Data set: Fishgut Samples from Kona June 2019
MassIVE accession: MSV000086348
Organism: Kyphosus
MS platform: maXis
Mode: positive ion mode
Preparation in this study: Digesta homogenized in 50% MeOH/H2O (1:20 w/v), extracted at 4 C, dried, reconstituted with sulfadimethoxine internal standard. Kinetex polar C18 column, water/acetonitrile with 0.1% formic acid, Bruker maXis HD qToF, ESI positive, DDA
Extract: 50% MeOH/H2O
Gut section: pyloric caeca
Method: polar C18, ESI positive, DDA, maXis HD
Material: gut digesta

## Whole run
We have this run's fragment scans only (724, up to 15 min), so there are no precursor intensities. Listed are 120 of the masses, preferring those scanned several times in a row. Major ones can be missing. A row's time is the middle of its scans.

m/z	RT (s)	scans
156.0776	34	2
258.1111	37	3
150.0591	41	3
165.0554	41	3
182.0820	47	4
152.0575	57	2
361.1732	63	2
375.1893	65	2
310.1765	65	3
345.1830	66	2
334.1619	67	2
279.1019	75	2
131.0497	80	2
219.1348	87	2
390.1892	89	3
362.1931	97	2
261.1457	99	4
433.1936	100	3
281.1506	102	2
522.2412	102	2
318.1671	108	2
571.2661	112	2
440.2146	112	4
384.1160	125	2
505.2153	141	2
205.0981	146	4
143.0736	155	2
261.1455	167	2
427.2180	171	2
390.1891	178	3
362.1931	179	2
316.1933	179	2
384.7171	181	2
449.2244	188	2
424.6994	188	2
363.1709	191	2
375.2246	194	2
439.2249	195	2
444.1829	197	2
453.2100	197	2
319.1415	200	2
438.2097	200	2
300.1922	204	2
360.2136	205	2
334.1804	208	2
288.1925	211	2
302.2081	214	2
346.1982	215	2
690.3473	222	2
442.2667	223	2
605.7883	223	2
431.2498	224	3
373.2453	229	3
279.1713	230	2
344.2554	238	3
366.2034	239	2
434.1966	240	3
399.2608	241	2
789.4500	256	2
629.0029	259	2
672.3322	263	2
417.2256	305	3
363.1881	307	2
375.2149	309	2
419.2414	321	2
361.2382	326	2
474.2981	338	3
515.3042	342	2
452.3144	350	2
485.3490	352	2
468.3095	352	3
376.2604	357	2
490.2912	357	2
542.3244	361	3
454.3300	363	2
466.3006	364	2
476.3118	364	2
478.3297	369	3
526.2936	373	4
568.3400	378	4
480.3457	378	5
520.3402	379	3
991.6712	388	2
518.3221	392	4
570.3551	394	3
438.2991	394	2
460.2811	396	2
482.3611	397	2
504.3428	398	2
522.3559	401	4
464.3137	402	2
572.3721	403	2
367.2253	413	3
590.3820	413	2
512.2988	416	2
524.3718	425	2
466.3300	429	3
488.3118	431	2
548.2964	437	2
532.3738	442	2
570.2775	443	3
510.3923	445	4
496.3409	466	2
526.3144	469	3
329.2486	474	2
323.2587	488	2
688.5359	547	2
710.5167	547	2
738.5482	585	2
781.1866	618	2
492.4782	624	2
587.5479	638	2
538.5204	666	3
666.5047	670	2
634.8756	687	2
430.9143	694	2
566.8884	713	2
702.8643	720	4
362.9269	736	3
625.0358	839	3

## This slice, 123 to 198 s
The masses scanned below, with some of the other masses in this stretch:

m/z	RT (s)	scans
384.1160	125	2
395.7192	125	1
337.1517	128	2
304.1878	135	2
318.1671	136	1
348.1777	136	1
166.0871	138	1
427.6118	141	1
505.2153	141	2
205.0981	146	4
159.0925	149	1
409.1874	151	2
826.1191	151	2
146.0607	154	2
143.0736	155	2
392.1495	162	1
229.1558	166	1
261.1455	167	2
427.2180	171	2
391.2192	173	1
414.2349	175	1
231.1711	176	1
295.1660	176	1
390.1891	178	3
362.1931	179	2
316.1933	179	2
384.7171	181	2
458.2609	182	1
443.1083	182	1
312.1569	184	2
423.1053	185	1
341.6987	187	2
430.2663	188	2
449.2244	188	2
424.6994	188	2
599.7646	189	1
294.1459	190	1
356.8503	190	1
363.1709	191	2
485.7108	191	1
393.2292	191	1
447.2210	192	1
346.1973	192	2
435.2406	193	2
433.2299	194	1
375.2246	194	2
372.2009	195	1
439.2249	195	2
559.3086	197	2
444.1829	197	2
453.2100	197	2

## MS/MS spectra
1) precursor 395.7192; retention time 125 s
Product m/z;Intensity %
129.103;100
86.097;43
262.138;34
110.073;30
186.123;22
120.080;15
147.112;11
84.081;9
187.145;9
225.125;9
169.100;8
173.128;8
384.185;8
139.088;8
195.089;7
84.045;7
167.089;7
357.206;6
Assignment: Low-mass fragments fit 86.097 C5H12N+, 84.081 C5H10N+, 84.045 C4H6NO+.

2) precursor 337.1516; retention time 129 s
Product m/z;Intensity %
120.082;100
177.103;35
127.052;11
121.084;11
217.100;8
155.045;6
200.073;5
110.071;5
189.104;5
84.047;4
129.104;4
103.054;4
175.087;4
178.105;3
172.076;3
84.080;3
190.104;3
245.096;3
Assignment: Likely formula C15H20N4O5 ([M+H]+, ion C15H21N4O5+). A better scan would help confirm this.
Peak assignments: 200.073 = C12H10NO2+ | 189.104 = C11H13N2O+ | 177.103 = C10H13N2O+ | 155.045 = C6H7N2O3+ | 127.052 = C5H7N2O2+ | 110.071 = C5H8N3+

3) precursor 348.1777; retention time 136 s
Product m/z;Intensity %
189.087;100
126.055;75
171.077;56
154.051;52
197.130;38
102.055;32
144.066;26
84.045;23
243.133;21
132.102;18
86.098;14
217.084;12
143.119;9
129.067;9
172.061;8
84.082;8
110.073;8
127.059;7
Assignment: Likely formula C14H25N3O7 ([M+H]+, ion C14H26N3O7+).
Peak assignments: 217.084 = C8H13N2O5+ | 197.130 = C10H17N2O2+ | 189.087 = C7H13N2O4+ | 172.061 = C7H10NO4+ | 171.077 = C7H11N2O3+ | 154.051 = C7H8NO3+ | 144.066 = C6H10NO3+ | 143.119 = C7H15N2O+ | 132.102 = C6H14NO2+ | 129.067 = C5H9N2O2+ | 126.055 = C6H8NO2+ | 102.055 = C4H8NO2+ | 86.098 = C5H12N+ | 84.082 = C5H10N+ | 84.045 = C4H6NO+
Ranked candidates for C14H25N3O7 [M+H]+: Ser-Glu-Leu, CC(C)CC(NC(=O)C(CCC(=O)O)NC(=O)C(N)CO)C(=O)O, p=0.12 | Ser-Glu-Ile, CCC(C)C(NC(=O)C(CCC(=O)O)NC(=O)C(N)CO)C(=O)O, p=0.10 | something else, p=0.78

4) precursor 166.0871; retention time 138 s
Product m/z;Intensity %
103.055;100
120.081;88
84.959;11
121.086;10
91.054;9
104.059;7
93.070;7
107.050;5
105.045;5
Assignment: Likely Phenylalanine, NC(Cc1ccccc1)C(=O)O or a close isomer (C9H11NO2, [M+H]+). Likely class: Carboxylic acids and derivatives.
Peak assignments: 107.050 = C7H7O+ | 103.055 = C8H7+ | 93.070 = C7H9+ | 91.054 = C7H7+
Ranked candidates for C9H11NO2 [M+H]+: Phenylalanine, NC(Cc1ccccc1)C(=O)O, p=0.46 | something else, p=0.54

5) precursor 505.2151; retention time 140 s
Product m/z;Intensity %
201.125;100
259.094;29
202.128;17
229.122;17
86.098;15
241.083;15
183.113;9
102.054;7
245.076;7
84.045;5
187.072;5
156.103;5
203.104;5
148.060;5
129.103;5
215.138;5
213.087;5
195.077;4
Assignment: Low-mass fragments fit 86.098 C5H12N+, 84.045 C4H6NO+. Commonly read as 86.098 (leucine or isoleucine immonium), though other structures fit.

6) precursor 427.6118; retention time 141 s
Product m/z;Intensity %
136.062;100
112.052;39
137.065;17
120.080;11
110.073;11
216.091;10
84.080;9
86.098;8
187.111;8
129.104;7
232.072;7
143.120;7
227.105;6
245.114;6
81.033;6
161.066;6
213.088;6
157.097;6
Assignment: Low-mass fragments fit 86.098 C5H12N+, 84.080 C5H10N+.

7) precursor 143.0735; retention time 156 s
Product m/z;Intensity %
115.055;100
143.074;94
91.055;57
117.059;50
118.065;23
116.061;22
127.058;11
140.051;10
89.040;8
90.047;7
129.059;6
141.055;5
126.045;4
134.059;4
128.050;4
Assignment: Low-mass fragments fit 115.055 C9H7+, 89.040 C7H5+.

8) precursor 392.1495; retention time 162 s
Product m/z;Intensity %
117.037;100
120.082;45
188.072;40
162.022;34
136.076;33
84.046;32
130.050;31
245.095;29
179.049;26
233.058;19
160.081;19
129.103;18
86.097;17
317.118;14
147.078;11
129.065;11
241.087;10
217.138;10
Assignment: Precursor loses C2H5NO2 to 317.118. Low-mass fragments fit 86.097 C5H12N+, 84.046 C4H6NO+. Commonly read as 86.097 (leucine or isoleucine immonium), 84.046 (glutamate or glutamine fragment), though other structures fit. Ranked ion formulas (unconfirmed): C15H26N3O7S+, score 0.14.

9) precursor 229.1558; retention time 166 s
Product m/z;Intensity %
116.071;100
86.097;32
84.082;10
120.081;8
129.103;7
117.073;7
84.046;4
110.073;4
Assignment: [M+H]+ of C11H20N2O3; a weak lead is H-Ile-Pro-OH, CCC(C)C(N)C(=O)N1CCCC1C(=O)O or something close to it. Likely class: Carboxylic acids and derivatives.
Peak assignments: 116.071 = C5H10NO2+ | 86.097 = C5H12N+ | 84.082 = C5H10N+ | 84.046 = C4H6NO+
Ranked candidates for C11H20N2O3 [M+H]+: H-Ile-Pro-OH, CCC(C)C(N)C(=O)N1CCCC1C(=O)O, p=0.18 | Leucylproline, CC(C)CC(N)C(=O)N1CCCC1C(=O)O, p=0.14 | something else, p=0.68

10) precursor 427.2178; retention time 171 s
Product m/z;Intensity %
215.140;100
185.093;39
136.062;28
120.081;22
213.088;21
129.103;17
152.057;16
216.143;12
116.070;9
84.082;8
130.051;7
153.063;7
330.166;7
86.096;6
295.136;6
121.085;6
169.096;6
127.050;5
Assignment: Likely formula C19H30N4O7 ([M+H]+, ion C19H31N4O7+). A better scan would help confirm this.
Peak assignments: 330.166 = C14H24N3O6+ | 215.140 = C10H19N2O3+ | 213.088 = C9H13N2O4+ | 185.093 = C8H13N2O3+ | 152.057 = C4H10NO5+ | 136.062 = C4H10NO4+ | 130.051 = C5H8NO3+ | 127.050 = C5H7N2O2+ | 86.096 = C5H12N+ | 84.082 = C5H10N+
Ranked candidates for C19H30N4O7 [M+H]+: CC(C)C(NC(=O)C1CCCN1C(=O)C(CC(=O)O)NC(=O)C1CCCN1)C(=O)O (in silico), p=0.15 | something else, p=0.85

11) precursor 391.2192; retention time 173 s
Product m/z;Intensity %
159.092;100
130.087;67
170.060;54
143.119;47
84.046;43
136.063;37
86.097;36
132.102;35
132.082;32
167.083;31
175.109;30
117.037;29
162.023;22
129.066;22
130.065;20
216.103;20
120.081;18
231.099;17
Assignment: Low-mass fragments fit 159.092 C10H11N2+, 132.082 C9H10N+, 129.066 C5H9N2O2+, 86.097 C5H12N+, 84.046 C4H6NO+. Commonly read as 159.092 (tryptophan immonium), 86.097 (leucine or isoleucine immonium), 84.046 (glutamate or glutamine fragment), though other structures fit.

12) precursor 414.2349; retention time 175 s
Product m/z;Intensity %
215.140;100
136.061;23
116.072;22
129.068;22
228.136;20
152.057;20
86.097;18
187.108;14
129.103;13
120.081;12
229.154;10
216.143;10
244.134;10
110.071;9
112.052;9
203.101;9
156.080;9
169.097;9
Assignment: Likely formula C18H31N5O6 ([M+H]+, ion C18H32N5O6+).
Peak assignments: 244.134 = C15H18NO2+ | 228.136 = C10H18N3O3+ | 215.140 = C10H19N2O3+ | 187.108 = C8H15N2O3+ | 156.080 = C11H10N+ | 129.068 = C5H9N2O2+ | 116.072 = C5H10NO2+ | 112.052 = C4H6N3O+ | 110.071 = C5H8N3+ | 86.097 = C5H12N+
Ranked candidates for C18H31N5O6 [M+H]+: CC(NC(=O)C(N)CCC(N)=O)C(=O)N1CCCC1C(=O)NC(C(=O)O)C(C)C (in silico), p=0.08 | CC(N)C(=O)NC(CCC(N)=O)C(=O)N1CCCC1C(=O)NC(C(=O)O)C(C)C (in silico), p=0.06 | something else, p=0.86

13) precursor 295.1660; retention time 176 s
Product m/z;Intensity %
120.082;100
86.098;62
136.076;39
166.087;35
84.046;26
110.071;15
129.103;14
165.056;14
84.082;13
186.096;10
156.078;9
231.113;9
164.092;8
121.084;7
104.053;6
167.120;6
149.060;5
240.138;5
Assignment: Likely formula C15H22N2O4 ([M+H]+, ion C15H23N2O4+). Likely class: Carboxylic acids and derivatives.
Peak assignments: 231.113 = C13H15N2O2+ | 167.120 = C9H15N2O+ | 166.087 = C9H12NO2+ | 165.056 = C9H9O3+ | 164.092 = C6H14NO4+ | 149.060 = C9H9O2+ | 136.076 = C8H10NO+ | 86.098 = C5H12N+ | 84.082 = C5H10N+ | 84.046 = C4H6NO+
Ranked candidates for C15H22N2O4 [M+H]+: 2-(6-aminohexanoylamino)-3-(4-hydroxyphenyl)propanoic acid, NCCCCCC(=O)NC(Cc1ccc(O)cc1)C(=O)O, p=0.14 | H-Leu-Tyr-OH, CC(C)CC(N)C(=O)NC(Cc1ccc(O)cc1)C(=O)O, p=0.13 | Ile-Tyr, CCC(C)C(N)C(=O)NC(Cc1ccc(O)cc1)C(=O)O, p=0.04 | something else, p=0.69

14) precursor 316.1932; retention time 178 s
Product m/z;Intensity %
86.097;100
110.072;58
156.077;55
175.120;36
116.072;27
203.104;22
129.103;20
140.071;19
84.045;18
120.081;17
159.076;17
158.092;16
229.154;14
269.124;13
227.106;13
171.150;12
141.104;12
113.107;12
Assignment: Low-mass fragments fit 141.104 C7H13N2O+, 116.072 C5H10NO2+, 113.107 C6H13N2+, 86.097 C5H12N+, 84.045 C4H6NO+. Commonly read as 86.097 (leucine or isoleucine immonium), 84.045 (glutamate or glutamine fragment), though other structures fit.

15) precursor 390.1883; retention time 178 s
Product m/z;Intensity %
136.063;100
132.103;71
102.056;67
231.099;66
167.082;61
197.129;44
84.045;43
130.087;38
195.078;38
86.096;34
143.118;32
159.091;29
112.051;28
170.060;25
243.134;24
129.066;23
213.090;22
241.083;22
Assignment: Likely formula C16H27N3O8 ([M+H]+, ion C16H28N3O8+).
Peak assignments: 243.134 = C11H19N2O4+ | 241.083 = C10H13N2O5+ | 231.099 = C9H15N2O5+ | 197.129 = C10H17N2O2+ | 195.078 = C9H11N2O3+ | 167.082 = C8H11N2O2+ | 143.118 = C7H15N2O+ | 132.103 = C6H14NO2+ | 130.087 = C6H12NO2+ | 129.066 = C5H9N2O2+ | 112.051 = C4H6N3O+ | 102.056 = C4H8NO2+ | 86.096 = C5H12N+ | 84.045 = C4H6NO+
Ranked candidates for C16H27N3O8 [M+H]+: Glu-Glu-Leu, CC(C)CC(NC(=O)C(CCC(=O)O)NC(=O)C(N)CCC(=O)O)C(=O)O, p=0.09 | Glu-Glu-Ile, CCC(C)C(NC(=O)C(CCC(=O)O)NC(=O)C(N)CCC(=O)O)C(=O)O, p=0.05 | something else, p=0.86

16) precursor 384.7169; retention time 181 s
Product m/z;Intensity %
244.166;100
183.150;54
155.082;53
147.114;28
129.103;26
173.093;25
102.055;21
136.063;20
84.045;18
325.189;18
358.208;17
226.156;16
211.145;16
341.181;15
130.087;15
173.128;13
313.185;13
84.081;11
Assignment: Low-mass fragments fit 102.055 C4H8NO2+, 84.081 C5H10N+, 84.045 C4H6NO+. Commonly read as 84.045 (glutamate or glutamine fragment), though other structures fit.

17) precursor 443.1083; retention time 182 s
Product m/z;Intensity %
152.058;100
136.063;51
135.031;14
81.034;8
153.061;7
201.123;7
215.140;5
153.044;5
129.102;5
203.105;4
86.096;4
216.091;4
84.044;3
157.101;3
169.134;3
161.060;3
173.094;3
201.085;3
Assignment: Unassigned.

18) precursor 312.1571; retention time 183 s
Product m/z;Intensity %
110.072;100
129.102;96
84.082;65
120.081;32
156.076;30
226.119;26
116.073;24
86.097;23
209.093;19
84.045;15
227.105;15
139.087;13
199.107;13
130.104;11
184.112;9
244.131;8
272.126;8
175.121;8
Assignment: Low-mass fragments fit 86.097 C5H12N+, 84.082 C5H10N+, 84.045 C4H6NO+. Commonly read as 86.097 (leucine or isoleucine immonium), 84.082 (lysine or pipecolate immonium), 84.045 (glutamate or glutamine fragment), though other structures fit.

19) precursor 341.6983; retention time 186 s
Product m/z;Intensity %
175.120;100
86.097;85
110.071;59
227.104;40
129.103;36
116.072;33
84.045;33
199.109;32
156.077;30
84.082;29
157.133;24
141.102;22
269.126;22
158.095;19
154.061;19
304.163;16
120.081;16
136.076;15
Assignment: Low-mass fragments fit 116.072 C5H10NO2+, 86.097 C5H12N+, 84.082 C5H10N+, 84.045 C4H6NO+. Commonly read as 86.097 (leucine or isoleucine immonium), 84.082 (lysine or pipecolate immonium), 84.045 (glutamate or glutamine fragment), though other structures fit.

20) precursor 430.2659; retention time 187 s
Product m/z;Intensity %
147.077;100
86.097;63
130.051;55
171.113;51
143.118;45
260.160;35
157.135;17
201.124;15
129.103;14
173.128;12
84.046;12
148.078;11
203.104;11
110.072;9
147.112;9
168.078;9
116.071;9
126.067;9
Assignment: Likely formula C19H35N5O6 ([M+H]+, ion C19H36N5O6+).
Peak assignments: 260.160 = C11H22N3O4+ | 203.104 = C8H15N2O4+ | 201.124 = C9H17N2O3+ | 171.113 = C8H15N2O2+ | 168.078 = C7H10N3O2+ | 157.135 = C8H17N2O+ | 147.077 = C5H11N2O3+ | 143.118 = C7H15N2O+ | 130.051 = C5H8NO3+ | 126.067 = C5H8N3O+ | 116.071 = C5H10NO2+ | 110.072 = C5H8N3+ | 86.097 = C5H12N+ | 84.046 = C4H6NO+

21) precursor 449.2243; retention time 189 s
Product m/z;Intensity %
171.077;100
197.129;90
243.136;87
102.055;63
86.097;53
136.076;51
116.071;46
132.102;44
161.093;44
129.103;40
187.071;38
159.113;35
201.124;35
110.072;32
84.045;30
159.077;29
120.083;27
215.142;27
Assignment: Likely formula C18H32N4O9 ([M+H]+, ion C18H33N4O9+).
Peak assignments: 243.136 = C11H19N2O4+ | 201.124 = C9H17N2O3+ | 197.129 = C10H17N2O2+ | 187.071 = C7H11N2O4+ | 171.077 = C7H11N2O3+ | 161.093 = C6H13N2O3+ | 159.113 = C7H15N2O2+ | 159.077 = C6H11N2O3+ | 136.076 = C8H10NO+ | 132.102 = C6H14NO2+ | 116.071 = C5H10NO2+ | 110.072 = C5H8N3+ | 102.055 = C4H8NO2+ | 86.097 = C5H12N+ | 84.045 = C4H6NO+
Ranked candidates for C18H32N4O9 [M+H]+: CC(C)CC(NC(=O)C(CCC(=O)O)NC(=O)C(NC(=O)C(N)CO)C(C)O)C(=O)O (in silico), p=0.11 | CCC(C)C(NC(=O)C(CCC(=O)O)NC(=O)C(NC(=O)C(N)CO)C(C)O)C(=O)O (in silico), p=0.05 | something else, p=0.84

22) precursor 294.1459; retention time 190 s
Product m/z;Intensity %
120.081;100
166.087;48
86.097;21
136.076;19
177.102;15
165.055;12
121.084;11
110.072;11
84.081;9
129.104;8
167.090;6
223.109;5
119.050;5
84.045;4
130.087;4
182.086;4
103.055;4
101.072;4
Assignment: [M+H]+ of C14H19N3O4; a weak lead is Ala-Gly-Phe, CC(N)C(=O)NCC(=O)NC(Cc1ccccc1)C(=O)O or something close to it.
Peak assignments: 223.109 = C11H15N2O3+ | 177.102 = C10H13N2O+ | 166.087 = C9H12NO2+ | 165.055 = C9H9O3+ | 136.076 = C8H10NO+ | 130.087 = C6H12NO2+ | 119.050 = C8H7O+ | 110.072 = C5H8N3+ | 86.097 = C5H12N+ | 84.081 = C5H10N+ | 84.045 = C4H6NO+
Ranked candidates for C14H19N3O4 [M+H]+: Ala-Gly-Phe, CC(N)C(=O)NCC(=O)NC(Cc1ccccc1)C(=O)O, p=0.36 | something else, p=0.64

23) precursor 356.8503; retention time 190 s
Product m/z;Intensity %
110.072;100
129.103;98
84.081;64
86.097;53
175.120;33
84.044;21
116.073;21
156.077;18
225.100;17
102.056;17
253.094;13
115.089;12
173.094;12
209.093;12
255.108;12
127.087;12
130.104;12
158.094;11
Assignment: Low-mass fragments fit 116.073 C5H10NO2+, 102.056 C4H8NO2+, 86.097 C5H12N+, 84.081 C5H10N+. Commonly read as 86.097 (leucine or isoleucine immonium), 84.081 (lysine or pipecolate immonium), though other structures fit.

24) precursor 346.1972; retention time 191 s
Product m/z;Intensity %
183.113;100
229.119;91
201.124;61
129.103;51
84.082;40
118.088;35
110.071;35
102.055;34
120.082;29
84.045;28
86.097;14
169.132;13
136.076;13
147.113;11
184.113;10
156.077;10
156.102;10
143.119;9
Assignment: [M+H]+ of C15H27N3O6; a weak lead is Glu-Val-Val, CC(C)C(NC(=O)C(NC(=O)C(N)CCC(=O)O)C(C)C)C(=O)O or something close to it.
Peak assignments: 229.119 = C10H17N2O4+ | 201.124 = C9H17N2O3+ | 184.113 = C13H14N+ | 183.113 = C9H15N2O2+ | 156.102 = C8H14NO2+ | 156.077 = C6H10N3O2+ | 147.113 = C6H15N2O2+ | 143.119 = C7H15N2O+ | 136.076 = C8H10NO+ | 118.088 = C5H12NO2+ | 110.071 = C5H8N3+ | 102.055 = C4H8NO2+ | 86.097 = C5H12N+ | 84.082 = C5H10N+ | 84.045 = C4H6NO+
Ranked candidates for C15H27N3O6 [M+H]+: Glu-Val-Val, CC(C)C(NC(=O)C(NC(=O)C(N)CCC(=O)O)C(C)C)C(=O)O, p=0.37 | something else, p=0.63

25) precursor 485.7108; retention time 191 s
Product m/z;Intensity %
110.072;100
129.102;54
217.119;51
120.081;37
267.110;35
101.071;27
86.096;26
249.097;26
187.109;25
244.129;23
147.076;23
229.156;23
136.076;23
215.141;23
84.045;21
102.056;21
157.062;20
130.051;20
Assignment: Low-mass fragments fit 147.076 C5H11N2O3+, 102.056 C4H8NO2+, 101.071 C4H9N2O+, 86.096 C5H12N+, 84.045 C4H6NO+. Commonly read as 86.096 (leucine or isoleucine immonium), 84.045 (glutamate or glutamine fragment), though other structures fit.

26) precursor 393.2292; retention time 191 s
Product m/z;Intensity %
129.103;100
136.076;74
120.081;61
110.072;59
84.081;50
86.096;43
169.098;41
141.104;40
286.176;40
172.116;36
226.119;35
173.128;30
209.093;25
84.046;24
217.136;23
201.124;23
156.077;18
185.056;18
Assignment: Low-mass fragments fit 86.096 C5H12N+, 84.081 C5H10N+, 84.046 C4H6NO+. Commonly read as 86.096 (leucine or isoleucine immonium), 84.081 (lysine or pipecolate immonium), 84.046 (glutamate or glutamine fragment), though other structures fit.

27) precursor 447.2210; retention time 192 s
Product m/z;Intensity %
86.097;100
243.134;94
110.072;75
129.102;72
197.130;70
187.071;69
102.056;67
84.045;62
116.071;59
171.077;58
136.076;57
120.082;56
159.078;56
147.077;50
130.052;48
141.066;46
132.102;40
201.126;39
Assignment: Low-mass fragments fit 141.066 C6H9N2O2+, 116.071 C5H10NO2+, 102.056 C4H8NO2+, 86.097 C5H12N+, 84.045 C4H6NO+. Commonly read as 86.097 (leucine or isoleucine immonium), 84.045 (glutamate or glutamine fragment), though other structures fit.

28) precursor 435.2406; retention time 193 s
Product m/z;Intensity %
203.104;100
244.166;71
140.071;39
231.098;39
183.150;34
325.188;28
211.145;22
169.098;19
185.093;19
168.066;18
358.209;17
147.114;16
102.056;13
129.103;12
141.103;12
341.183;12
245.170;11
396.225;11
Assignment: Likely magnesium adduct ion: MgC15H38N3O8Na+.

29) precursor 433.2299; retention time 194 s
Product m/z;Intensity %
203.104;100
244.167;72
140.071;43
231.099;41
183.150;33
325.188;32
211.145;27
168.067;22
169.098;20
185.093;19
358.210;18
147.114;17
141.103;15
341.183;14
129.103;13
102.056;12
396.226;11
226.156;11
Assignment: Best ion formula, uncertain: C18H33N4O8+.
Peak assignments: 341.183 = C15H25N4O5+ | 244.167 = C11H22N3O3+ | 231.099 = C9H15N2O5+ | 226.156 = C11H20N3O2+ | 211.145 = C11H19N2O2+ | 203.104 = C8H15N2O4+ | 185.093 = C8H13N2O3+ | 183.150 = C10H19N2O+ | 169.098 = C8H13N2O2+ | 168.067 = C8H10NO3+ | 147.114 = C6H15N2O2+ | 141.103 = C7H13N2O+ | 140.071 = C7H10NO2+ | 102.056 = C4H8NO2+

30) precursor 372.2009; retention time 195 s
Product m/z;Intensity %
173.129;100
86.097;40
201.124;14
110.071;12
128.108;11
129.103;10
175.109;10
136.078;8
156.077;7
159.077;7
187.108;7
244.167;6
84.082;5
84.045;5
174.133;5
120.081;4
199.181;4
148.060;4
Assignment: Low-mass fragments fit 136.078 C8H10NO+, 86.097 C5H12N+, 84.082 C5H10N+. Commonly read as 86.097 (leucine or isoleucine immonium), though other structures fit.

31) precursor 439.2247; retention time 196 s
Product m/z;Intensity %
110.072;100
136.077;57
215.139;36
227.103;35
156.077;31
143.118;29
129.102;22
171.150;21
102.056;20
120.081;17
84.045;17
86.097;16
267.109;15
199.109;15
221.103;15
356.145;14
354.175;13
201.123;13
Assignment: Low-mass fragments fit 102.056 C4H8NO2+, 86.097 C5H12N+, 84.045 C4H6NO+. Commonly read as 86.097 (leucine or isoleucine immonium), 84.045 (glutamate or glutamine fragment), though other structures fit.

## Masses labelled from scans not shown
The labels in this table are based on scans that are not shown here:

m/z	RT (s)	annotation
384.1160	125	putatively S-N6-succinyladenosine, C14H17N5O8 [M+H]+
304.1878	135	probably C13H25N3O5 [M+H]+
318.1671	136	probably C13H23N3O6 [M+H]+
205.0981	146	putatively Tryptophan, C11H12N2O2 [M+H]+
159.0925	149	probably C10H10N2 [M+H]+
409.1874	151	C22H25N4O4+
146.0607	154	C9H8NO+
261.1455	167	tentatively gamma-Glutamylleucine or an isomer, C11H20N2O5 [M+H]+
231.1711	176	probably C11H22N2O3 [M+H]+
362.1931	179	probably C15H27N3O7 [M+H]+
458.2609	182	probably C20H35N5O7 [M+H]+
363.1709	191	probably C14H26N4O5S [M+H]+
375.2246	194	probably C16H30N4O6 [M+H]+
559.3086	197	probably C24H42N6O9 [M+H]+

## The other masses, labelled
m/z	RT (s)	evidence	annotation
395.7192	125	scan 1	no label
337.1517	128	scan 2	probably C15H20N4O5 [M+H]+
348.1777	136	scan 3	probably C14H25N3O7 [M+H]+
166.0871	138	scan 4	likely Phenylalanine or an isomer, C9H11NO2 [M+H]+
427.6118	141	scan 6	no label
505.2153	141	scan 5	no label
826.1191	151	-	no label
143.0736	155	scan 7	no label
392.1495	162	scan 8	no label
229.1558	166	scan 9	tentatively H-Ile-Pro-OH or an isomer, C11H20N2O3 [M+H]+
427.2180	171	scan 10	probably C19H30N4O7 [M+H]+
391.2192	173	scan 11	no label
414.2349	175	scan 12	probably C18H31N5O6 [M+H]+
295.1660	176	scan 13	probably C15H22N2O4 [M+H]+
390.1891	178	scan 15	probably C16H27N3O8 [M+H]+
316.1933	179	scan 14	no label
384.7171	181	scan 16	no label
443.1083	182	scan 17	no label
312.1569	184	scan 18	no label
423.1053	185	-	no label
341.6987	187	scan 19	no label
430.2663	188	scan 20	probably C19H35N5O6 [M+H]+
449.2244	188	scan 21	probably C18H32N4O9 [M+H]+
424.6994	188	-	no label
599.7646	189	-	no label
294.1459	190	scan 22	tentatively Ala-Gly-Phe or an isomer, C14H19N3O4 [M+H]+
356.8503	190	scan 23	no label
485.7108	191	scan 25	no label
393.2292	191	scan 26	no label
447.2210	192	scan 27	no label
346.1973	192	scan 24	tentatively Glu-Val-Val or an isomer, C15H27N3O6 [M+H]+
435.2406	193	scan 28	probably a magnesium adduct ion
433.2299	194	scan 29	tentatively C18H33N4O8+
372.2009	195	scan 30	no label
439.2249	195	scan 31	no label
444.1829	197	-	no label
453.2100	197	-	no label